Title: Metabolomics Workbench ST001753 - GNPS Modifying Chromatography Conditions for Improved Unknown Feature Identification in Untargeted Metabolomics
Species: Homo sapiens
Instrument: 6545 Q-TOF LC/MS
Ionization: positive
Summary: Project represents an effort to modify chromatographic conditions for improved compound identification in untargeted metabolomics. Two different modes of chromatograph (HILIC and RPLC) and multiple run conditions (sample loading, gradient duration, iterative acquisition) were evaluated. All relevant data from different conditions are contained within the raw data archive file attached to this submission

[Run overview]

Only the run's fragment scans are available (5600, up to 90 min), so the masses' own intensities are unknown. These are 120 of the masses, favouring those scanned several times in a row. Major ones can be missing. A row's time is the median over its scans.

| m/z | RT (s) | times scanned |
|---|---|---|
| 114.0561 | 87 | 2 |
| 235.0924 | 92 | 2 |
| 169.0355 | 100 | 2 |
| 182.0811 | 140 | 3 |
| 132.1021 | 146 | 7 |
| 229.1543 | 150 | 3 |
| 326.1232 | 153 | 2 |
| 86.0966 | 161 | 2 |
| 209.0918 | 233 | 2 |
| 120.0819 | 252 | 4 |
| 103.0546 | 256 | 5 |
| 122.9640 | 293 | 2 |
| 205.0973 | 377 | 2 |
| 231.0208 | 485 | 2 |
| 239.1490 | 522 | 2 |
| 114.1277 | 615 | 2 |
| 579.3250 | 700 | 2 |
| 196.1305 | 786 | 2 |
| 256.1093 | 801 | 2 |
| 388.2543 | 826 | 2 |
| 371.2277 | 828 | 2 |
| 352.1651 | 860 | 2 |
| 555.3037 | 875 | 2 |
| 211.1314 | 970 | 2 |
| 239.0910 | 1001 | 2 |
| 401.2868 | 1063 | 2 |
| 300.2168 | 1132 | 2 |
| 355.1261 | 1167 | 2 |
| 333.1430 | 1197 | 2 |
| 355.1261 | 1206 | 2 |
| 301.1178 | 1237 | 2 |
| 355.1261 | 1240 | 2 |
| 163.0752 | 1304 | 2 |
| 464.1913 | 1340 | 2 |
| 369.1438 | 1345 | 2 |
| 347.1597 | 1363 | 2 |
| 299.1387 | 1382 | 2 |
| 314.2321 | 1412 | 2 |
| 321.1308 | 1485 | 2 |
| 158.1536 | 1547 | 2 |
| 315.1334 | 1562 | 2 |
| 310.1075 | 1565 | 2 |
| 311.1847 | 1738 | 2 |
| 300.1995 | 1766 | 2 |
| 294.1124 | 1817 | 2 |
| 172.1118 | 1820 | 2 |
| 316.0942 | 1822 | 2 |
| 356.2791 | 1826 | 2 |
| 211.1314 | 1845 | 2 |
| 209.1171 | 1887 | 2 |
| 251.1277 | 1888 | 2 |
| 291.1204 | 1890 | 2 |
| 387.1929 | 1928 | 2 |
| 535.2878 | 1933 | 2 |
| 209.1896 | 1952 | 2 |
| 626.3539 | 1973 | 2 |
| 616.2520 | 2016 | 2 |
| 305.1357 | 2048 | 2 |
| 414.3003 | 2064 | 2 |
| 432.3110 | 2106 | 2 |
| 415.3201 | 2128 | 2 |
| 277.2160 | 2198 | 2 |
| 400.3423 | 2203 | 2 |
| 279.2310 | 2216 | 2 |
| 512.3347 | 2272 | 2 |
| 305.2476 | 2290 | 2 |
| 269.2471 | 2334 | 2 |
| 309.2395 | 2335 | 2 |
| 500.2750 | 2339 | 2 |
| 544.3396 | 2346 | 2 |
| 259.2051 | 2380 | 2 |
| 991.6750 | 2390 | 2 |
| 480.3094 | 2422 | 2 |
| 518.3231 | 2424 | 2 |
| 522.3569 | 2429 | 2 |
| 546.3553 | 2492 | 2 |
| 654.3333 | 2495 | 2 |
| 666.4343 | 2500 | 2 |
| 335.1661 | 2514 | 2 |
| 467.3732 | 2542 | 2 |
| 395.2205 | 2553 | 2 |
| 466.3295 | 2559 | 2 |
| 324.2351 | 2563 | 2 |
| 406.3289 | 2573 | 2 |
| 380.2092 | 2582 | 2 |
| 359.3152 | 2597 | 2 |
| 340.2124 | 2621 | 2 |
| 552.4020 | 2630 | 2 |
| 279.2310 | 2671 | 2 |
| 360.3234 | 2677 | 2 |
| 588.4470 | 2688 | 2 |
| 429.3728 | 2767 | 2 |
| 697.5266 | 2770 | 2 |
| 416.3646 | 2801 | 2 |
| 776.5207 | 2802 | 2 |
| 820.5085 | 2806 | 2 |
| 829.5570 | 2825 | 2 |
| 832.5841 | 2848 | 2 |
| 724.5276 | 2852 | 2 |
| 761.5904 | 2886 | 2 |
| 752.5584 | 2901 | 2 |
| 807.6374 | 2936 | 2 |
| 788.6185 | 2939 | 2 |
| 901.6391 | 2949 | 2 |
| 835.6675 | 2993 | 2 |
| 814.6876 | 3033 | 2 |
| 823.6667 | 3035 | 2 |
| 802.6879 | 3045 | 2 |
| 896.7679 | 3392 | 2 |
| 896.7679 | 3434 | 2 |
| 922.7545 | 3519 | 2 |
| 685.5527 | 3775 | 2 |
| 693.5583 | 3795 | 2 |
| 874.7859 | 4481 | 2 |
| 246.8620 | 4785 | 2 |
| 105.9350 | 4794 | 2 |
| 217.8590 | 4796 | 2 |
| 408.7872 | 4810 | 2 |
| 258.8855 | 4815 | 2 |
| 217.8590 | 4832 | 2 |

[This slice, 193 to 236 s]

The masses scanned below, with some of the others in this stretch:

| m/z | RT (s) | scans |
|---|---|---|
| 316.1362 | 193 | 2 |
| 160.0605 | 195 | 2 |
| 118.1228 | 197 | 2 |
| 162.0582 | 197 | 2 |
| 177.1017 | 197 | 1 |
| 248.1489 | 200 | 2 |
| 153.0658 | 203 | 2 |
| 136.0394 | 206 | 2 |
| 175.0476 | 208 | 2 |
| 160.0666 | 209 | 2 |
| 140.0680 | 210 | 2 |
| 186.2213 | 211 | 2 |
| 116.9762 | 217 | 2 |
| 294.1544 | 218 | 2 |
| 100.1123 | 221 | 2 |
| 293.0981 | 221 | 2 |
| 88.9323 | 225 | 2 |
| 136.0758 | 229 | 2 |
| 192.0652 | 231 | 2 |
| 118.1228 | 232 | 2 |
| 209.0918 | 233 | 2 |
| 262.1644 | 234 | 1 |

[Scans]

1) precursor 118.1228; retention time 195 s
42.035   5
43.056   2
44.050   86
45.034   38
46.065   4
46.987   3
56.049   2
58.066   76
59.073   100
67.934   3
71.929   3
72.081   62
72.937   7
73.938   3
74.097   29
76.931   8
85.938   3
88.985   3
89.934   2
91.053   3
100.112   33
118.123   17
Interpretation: Likely N,N-Diethylethanolamine, CCN(CC)CCO (C6H15NO, [M+H]+).
Assigned peaks: 42.035 C2H4N+; 44.050 C2H6N+ loss of C4H10O; 45.034 C2H5O+ loss of C4H11N; 46.065 C2H8N+ loss of C4H8O; 58.066 C3H8N+ loss of C3H8O; 72.081 C4H10N+ loss of C2H6O; 74.097 C4H12N+ loss of C2H4O; 100.112 C6H14N+ loss of H2O; 118.123 precursor
Candidates for C6H15NO [M+H]+, with the chance of each: N,N-Diethylethanolamine, CCN(CC)CCO (0.80); something else (0.20)

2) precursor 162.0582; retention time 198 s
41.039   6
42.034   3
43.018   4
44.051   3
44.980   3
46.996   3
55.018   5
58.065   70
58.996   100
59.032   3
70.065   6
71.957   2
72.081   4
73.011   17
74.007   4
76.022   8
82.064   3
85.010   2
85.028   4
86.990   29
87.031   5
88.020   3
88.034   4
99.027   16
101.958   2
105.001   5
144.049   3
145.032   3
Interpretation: Ion C6H12NO2S+, likely [M+H]+ of C6H11NO2S; structure open.
Assigned peaks: 41.039 C3H5+; 43.018 C2H3O+; 55.018 C3H3O+; 58.065 C3H8N+; 58.996 C2H3S+; 70.065 C4H8N+ loss of C2H4O2S; 72.081 C4H10N+ loss of C2H2O2S; 73.011 C3H5S+ loss of C3H7NO2; 76.022 C2H6NS+ loss of C4H6O2; 86.990 C3H3OS+ loss of C3H9NO; 99.027 C5H7S+ loss of CH5NO2; 105.001 C3H5O2S+ loss of C3H7N
Candidates for C6H11NO2S [M+H]+, with the chance of each: CC1(C)NC(C(=O)O)CS1 (0.29); 2-ethyl-1,3-thiazolidine-4-carboxylic acid, CCC1NC(C(=O)O)CS1 (0.24); 6-methylthiomorpholine-3-carboxylic acid, CC1CNC(C(=O)O)CS1 (0.04); something else (0.43)

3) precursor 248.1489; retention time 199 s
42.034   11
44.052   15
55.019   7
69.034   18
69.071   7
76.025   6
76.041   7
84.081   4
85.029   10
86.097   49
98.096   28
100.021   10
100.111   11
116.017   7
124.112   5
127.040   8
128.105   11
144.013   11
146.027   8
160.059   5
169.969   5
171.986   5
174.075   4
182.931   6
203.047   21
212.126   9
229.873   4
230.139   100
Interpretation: Ion C11H22NO5+, likely [M+H]+ of C11H21NO5; structure open.
Assigned peaks: 42.034 C2H4N+; 55.019 C3H3O+; 69.034 C4H5O+; 69.071 C5H9+; 85.029 C4H5O2+; 86.097 C5H12N+; 98.096 C6H12N+; 100.111 C6H14N+; 124.112 C8H14N+; 127.040 C6H7O3+; 160.059 C6H10NO4+ loss of C5H12O; 212.126 C11H18NO3+ loss of 2 H2O; 230.139 C11H20NO4+ loss of H2O
Candidates for C11H21NO5 [M+H]+, with the chance of each: OCC1OC(O)(CN2CCCCC2)C(O)C1O (0.23); 2-(hydroxymethyl)-6-piperidin-1-yloxane-3,4,5-triol, OCC1OC(N2CCCCC2)C(O)C(O)C1O (0.11); something else (0.66)

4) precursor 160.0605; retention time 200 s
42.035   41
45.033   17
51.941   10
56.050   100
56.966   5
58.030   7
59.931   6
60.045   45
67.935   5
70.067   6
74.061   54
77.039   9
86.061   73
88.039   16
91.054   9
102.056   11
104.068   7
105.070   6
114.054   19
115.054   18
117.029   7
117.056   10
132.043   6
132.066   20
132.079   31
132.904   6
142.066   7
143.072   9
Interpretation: The ion is C6H10NO4+. Likely class: Carboxylic acids and derivatives.
Assigned peaks: 42.035 C2H4N+; 45.033 C2H5O+; 56.050 C3H6N+; 58.030 C2H4NO+; 60.045 C2H6NO+; 74.061 C3H8NO+ loss of C3H2O3; 86.061 C4H8NO+ loss of C2H2O3; 88.039 C3H6NO2+ loss of C3H4O2; 102.056 C4H8NO2+ loss of C2H2O2; 114.054 C5H8NO2+ loss of CH2O2; 117.056 C5H9O3+ loss of HNCO; 132.066 C5H10NO3+ loss of CO

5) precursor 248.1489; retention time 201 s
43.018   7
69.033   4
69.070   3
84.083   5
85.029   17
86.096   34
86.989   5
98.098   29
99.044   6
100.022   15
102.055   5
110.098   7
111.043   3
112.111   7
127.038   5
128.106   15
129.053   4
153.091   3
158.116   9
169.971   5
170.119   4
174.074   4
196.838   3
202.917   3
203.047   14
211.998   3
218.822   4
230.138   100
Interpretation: Ion C11H22NO5+, likely [M+H]+ of C11H21NO5; structure open.
Assigned peaks: 43.018 C2H3O+; 69.033 C4H5O+; 85.029 C4H5O2+; 86.096 C5H12N+; 99.044 C5H7O2+; 102.055 C4H8NO2+; 112.111 C7H14N+; 127.038 C6H7O3+; 128.106 C7H14NO+; 129.053 C6H9O3+; 170.119 C9H16NO2+ loss of C2H6O3; 230.138 C11H20NO4+ loss of H2O
Candidates for C11H21NO5 [M+H]+, with the chance of each: OCC1OC(O)(CN2CCCCC2)C(O)C1O (0.40); 2-(hydroxymethyl)-6-piperidin-1-yloxane-3,4,5-triol, OCC1OC(N2CCCCC2)C(O)C(O)C1O (0.04); 5-[(1R)-1-hydroxy-2-piperidin-1-ylethyl]oxolane-2,3,4-triol, OC(CN1CCCCC1)C1OC(O)C(O)C1O (0.03); something else (0.53)

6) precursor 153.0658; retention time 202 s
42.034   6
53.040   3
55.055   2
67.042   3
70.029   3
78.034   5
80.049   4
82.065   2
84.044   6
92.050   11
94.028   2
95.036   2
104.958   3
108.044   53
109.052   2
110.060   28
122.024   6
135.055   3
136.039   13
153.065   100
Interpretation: Neutral formula C7H8N2O2 ([M+H]+); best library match N1-Methyl-2-pyridone-5-carboxamide, SMILES OC(=N)c1ccc(=O)n(C)c1. (Organoheterocyclic compounds > Pyridines and derivatives).
Assigned peaks: 42.034 C2H4N+; 53.040 C4H5+; 55.055 C4H7+ loss of C3H2N2O2; 70.029 C3H4NO+ loss of C4H5NO; 78.034 C5H4N+ loss of C2H5NO2; 80.049 C5H6N+ loss of C2H3NO2; 82.065 C5H8N+ loss of C2HNO2; 84.044 C4H6NO+ loss of C3H3NO; 92.050 C6H6N+ loss of CH3NO2; 94.028 C5H4NO+ loss of C2H5NO; 108.044 C6H6NO+ loss of CH3NO; 110.060 C6H8NO+ loss of HNCO; 122.024 C6H4NO2+ loss of CH5N; 135.055 C7H7N2O+ loss of H2O; 136.039 C7H6NO2+ loss of NH3; 153.065 precursor

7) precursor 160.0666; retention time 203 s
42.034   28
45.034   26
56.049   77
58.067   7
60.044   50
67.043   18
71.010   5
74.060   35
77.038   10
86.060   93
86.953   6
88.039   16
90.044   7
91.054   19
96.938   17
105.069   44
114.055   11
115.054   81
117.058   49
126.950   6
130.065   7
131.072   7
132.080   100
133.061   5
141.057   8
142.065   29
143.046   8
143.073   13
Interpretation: Small ions: 86.060 C4H8NO+. No confident formula. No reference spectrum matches.

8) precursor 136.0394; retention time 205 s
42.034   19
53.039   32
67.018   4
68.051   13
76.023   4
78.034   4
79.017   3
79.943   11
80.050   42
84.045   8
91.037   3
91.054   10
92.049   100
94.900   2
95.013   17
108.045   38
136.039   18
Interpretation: Appears at about the same time as scan 6, and together they fit one molecule, C7H8N2O2, as [M+H]+ there and [M+H-NH3]+ here. The ion is then C7H6NO2+.
Assigned peaks: 53.039 C4H5+ loss of C3HNO2; 67.018 C4H3O+ loss of C3H3NO; 78.034 C5H4N+ loss of C2H2O2; 80.050 C5H6N+ loss of C2O2; 92.049 C6H6N+ loss of CO2; 95.013 C5H3O2+ loss of C2H3N; 108.045 C6H6NO+ loss of CO; 136.039 precursor

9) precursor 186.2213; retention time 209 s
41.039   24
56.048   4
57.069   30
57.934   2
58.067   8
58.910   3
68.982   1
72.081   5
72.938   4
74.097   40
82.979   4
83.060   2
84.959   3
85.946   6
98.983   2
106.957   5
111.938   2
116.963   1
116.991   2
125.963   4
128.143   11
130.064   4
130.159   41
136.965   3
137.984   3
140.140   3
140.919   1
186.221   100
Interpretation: The ion is C12H28N+. Likely class: Organonitrogen compounds.
Assigned peaks: 41.039 C3H5+; 57.069 C4H9+; 72.081 C4H10N+; 74.097 C4H12N+; 128.143 C8H18N+ loss of C4H10; 130.159 C8H20N+ loss of C4H8; 186.221 precursor

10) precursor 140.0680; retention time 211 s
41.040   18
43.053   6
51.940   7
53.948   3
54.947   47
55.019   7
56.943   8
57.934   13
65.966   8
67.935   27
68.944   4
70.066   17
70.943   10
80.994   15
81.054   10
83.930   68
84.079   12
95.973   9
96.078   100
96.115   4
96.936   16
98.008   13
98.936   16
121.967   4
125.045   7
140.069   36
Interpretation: Best ion formula, uncertain: C5H11NNaO2+. This spectrum alone may not be enough to confirm it. Some main peaks are unassigned, so the spectrum may be mixed.

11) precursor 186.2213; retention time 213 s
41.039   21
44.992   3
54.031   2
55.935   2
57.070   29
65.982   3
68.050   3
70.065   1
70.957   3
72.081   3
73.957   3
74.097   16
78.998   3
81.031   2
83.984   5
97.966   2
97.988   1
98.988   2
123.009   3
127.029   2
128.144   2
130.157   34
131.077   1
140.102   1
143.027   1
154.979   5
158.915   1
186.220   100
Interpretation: Best ion formula, uncertain: C12H28N+. This spectrum alone may not be enough to confirm it.
Assigned peaks: 41.039 C3H5+; 57.070 C4H9+; 72.081 C4H10N+; 74.097 C4H12N+; 128.144 C8H18N+ loss of C4H10; 186.220 precursor

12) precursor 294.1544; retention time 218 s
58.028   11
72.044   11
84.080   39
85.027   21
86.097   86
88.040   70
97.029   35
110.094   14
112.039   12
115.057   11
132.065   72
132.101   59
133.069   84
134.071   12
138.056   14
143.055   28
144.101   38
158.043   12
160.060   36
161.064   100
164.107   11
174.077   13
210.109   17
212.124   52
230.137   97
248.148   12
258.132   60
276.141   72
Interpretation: The ion is C12H24NO7+.
Assigned peaks: 58.028 C2H4NO+; 72.044 C3H6NO+; 84.080 C5H10N+; 85.027 C4H5O2+; 86.097 C5H12N+; 88.040 C3H6NO2+; 97.029 C5H5O2+; 112.039 C5H6NO2+; 132.065 C5H10NO3+; 132.101 C6H14NO2+; 144.101 C7H14NO2+; 160.060 C6H10NO4+; 164.107 C10H14NO+; 174.077 C7H12NO4+; 230.137 C11H20NO4+ loss of CH2O2 + H2O; 248.148 C11H22NO5+ loss of CH2O2; 258.132 C12H20NO5+ loss of 2 H2O

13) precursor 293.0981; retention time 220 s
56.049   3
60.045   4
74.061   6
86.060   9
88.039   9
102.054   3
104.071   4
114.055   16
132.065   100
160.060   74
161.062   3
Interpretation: [M+H]+, C10H16N2O8, O=C(O)CN(CCN(CC(=O)O)CC(=O)O)CC(=O)O, EDTA [level 2] Regioisomers cannot be ruled out by MS2. (Organic acids and derivatives / Carboxylic acids and derivatives).
Assigned peaks: 56.049 C3H6N+; 60.045 C2H6NO+; 74.061 C3H8NO+; 86.060 C4H8NO+; 88.039 C3H6NO2+; 102.054 C4H8NO2+; 104.071 C4H10NO2+; 114.055 C5H8NO2+; 132.065 C5H10NO3+; 160.060 C6H10NO4+ from *CCN(CC(=O)O)CC(=O)O

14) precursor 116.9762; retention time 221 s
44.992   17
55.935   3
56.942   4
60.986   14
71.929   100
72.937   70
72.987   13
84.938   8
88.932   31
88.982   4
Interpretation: Likely inorganic or metal-containing ion.

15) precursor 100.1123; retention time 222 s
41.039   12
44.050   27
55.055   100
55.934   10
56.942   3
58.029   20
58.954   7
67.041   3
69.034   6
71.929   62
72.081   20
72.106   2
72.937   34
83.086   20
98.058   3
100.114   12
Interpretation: Ion C6H14N+, likely [M+H]+ of C6H13N; structure open.
Assigned peaks: 41.039 C3H5+ loss of C3H9N; 44.050 C2H6N+ loss of C4H8; 55.055 C4H7+ loss of C2H7N; 72.081 C4H10N+ loss of C2H4; 83.086 C6H11+ loss of NH3
Candidates for C6H13N [M+H]+, with the chance of each: CC1CCCCN1 (0.23); 4-Methylpiperidine, CC1CCNCC1 (0.06); Hexamethyleneimine, C1CCCNCC1 (0.05); Cyclohexylamine, NC1CCCCC1 (0.05); something else (0.61)

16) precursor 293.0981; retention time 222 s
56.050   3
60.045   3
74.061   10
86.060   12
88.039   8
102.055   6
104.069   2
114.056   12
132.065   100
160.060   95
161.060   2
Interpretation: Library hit: EDTA; C10H16N2O8; [M+H]+; O=C(O)CN(CCN(CC(=O)O)CC(=O)O)CC(=O)O. Regioisomers cannot be ruled out by MS2. (Organic acids and derivatives / Carboxylic acids and derivatives).
Assigned peaks: 56.050 C3H6N+; 60.045 C2H6NO+; 74.061 C3H8NO+; 86.060 C4H8NO+; 88.039 C3H6NO2+; 102.055 C4H8NO2+; 114.056 C5H8NO2+; 132.065 C5H10NO3+; 160.060 C6H10NO4+ from *CCN(CC(=O)O)CC(=O)O

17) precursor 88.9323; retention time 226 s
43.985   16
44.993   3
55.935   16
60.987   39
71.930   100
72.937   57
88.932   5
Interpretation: Likely inorganic or metal-containing ion.

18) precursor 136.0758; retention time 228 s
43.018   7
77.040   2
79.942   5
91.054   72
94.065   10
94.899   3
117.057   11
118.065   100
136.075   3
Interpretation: The ion is C8H10NO+. Likely class: Organooxygen compounds.
Assigned peaks: 43.018 C2H3O+ loss of C6H7N; 91.054 C7H7+ loss of CH3NO; 94.065 C6H8N+ loss of C2H2O; 118.065 C8H8N+ loss of H2O; 136.075 precursor

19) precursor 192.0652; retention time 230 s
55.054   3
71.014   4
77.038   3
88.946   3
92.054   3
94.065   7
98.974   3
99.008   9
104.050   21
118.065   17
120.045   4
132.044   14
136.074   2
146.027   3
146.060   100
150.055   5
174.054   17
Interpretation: Level 3: C10H9NO3 | [M+H]+ | (2-oxo-2,3-dihydro-1H-indol-3-yl)acetic acid or isomer | c12ccccc1NC(=O)C2CC(=O)O Ambiguous: O=C(O)Cc1c(O)[nH]c2ccccc12 fits too.
Assigned peaks: 77.038 C6H5+; 104.050 C7H6N+ loss of C3H4O3; 118.065 C8H8N+ loss of C2H2O3; 132.044 C8H6NO+ loss of C2H4O2; 146.060 C9H8NO+ loss of CH2O2; 174.054 C10H8NO2+ loss of H2O

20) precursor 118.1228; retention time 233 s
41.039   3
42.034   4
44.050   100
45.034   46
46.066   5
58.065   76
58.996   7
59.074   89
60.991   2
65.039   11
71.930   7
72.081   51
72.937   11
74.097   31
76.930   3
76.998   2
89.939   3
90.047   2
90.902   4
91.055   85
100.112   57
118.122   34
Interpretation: Likely N,N-Diethylethanolamine, CCN(CC)CCO (C6H15NO, [M+H]+).
Assigned peaks: 42.034 C2H4N+; 44.050 C2H6N+ loss of C4H10O; 45.034 C2H5O+ loss of C4H11N; 46.066 C2H8N+ loss of C4H8O; 58.065 C3H8N+ loss of C3H8O; 72.081 C4H10N+ loss of C2H6O; 74.097 C4H12N+ loss of C2H4O; 100.112 C6H14N+ loss of H2O; 118.122 precursor
Candidates for C6H15NO [M+H]+, with the chance of each: N,N-Diethylethanolamine, CCN(CC)CCO (0.78); something else (0.22)

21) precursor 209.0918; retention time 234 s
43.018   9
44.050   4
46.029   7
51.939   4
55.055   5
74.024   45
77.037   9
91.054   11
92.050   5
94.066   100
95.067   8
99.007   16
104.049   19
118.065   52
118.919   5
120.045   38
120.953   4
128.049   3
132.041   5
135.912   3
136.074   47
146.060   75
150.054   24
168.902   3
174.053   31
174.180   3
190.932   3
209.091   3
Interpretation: Neutral formula C10H12N2O3 ([M+H]+); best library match Kynurenine, SMILES C(=O)(CC(N)C(=O)O)c1ccccc1N. Regioisomers cannot be ruled out by MS2. (Organooxygen compounds).
Assigned peaks: 43.018 C2H3O+; 44.050 C2H6N+; 46.029 CH4NO+; 74.024 C2H4NO2+; 91.054 C7H7+; 92.050 C6H6N+ from *c1ccccc1N; 94.066 C6H8N+ from *c1ccccc1N; 99.007 C4H3O3+; 104.049 C7H6N+; 118.065 C8H8N+ loss of C2H5NO3; 120.045 C7H6NO+ from *C(=O)c1ccccc1N; 128.049 C9H6N+; 136.074 C8H10NO+ from *CC(=O)c1ccccc1N; 146.060 C9H8NO+ loss of CH5NO2; 150.054 C8H8NO2+ loss of C2H5NO; 209.091 precursor

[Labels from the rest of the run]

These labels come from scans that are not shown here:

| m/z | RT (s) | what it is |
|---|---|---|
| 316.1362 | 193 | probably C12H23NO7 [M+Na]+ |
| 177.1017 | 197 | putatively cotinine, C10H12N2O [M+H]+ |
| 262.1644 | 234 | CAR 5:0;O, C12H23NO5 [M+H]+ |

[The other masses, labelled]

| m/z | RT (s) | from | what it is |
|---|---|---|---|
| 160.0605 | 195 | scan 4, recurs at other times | C6H10NO4+ (perhaps background, or a peak's tail) |
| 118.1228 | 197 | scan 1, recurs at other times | likely N,N-Diethylethanolamine, C6H15NO [M+H]+, usually a lab contaminant (perhaps background, or a peak's tail) |
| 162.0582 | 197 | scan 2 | probably C6H11NO2S [M+H]+ |
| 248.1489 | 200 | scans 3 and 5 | probably C11H21NO5 [M+H]+ |
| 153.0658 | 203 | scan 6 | putatively N1-Methyl-2-pyridone-5-carboxamide, C7H8N2O2 [M+H]+ |
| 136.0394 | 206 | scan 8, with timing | probably [M+H-NH3]+ of the molecule that gives 153.0658 (putatively N1-Methyl-2-pyridone-5-carboxamide) |
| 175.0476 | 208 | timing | probably [M+Na]+ of the molecule that gives 153.0658 (putatively N1-Methyl-2-pyridone-5-carboxamide) |
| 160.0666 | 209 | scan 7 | unknown |
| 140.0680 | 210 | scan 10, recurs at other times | tentatively C5H11NNaO2+ (the spectrum may be mixed) (perhaps background, or a peak's tail) |
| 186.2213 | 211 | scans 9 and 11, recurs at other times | C12H28N+ (perhaps background, or a peak's tail) |
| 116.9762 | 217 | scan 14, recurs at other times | probably an inorganic or metal-containing ion (perhaps background, or a peak's tail) |
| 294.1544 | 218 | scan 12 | C12H24NO7+ |
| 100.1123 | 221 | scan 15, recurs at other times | probably C6H13N [M+H]+ (perhaps background, or a peak's tail) |
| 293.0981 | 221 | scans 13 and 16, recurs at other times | putatively EDTA, C10H16N2O8 [M+H]+, usually a lab contaminant (perhaps background, or a peak's tail) |
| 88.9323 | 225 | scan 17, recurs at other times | probably an inorganic or metal-containing ion (perhaps background, or a peak's tail) |
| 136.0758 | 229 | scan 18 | C8H10NO+ |
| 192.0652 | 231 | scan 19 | tentatively (2-oxo-2,3-dihydro-1H-indol-3-yl)acetic acid or an isomer, C10H9NO3 [M+H]+ |
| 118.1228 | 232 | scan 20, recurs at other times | likely N,N-Diethylethanolamine, C6H15NO [M+H]+, usually a lab contaminant (perhaps background, or a peak's tail) |
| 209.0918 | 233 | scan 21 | putatively Kynurenine, C10H12N2O3 [M+H]+ |

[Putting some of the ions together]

- At 203 s, 3 masses probably come from one molecule, putatively N1-Methyl-2-pyridone-5-carboxamide (C7H8N2O2): 153.0658 [M+H]+, 175.0476 [M+Na]+ and 136.0394 [M+H-NH3]+.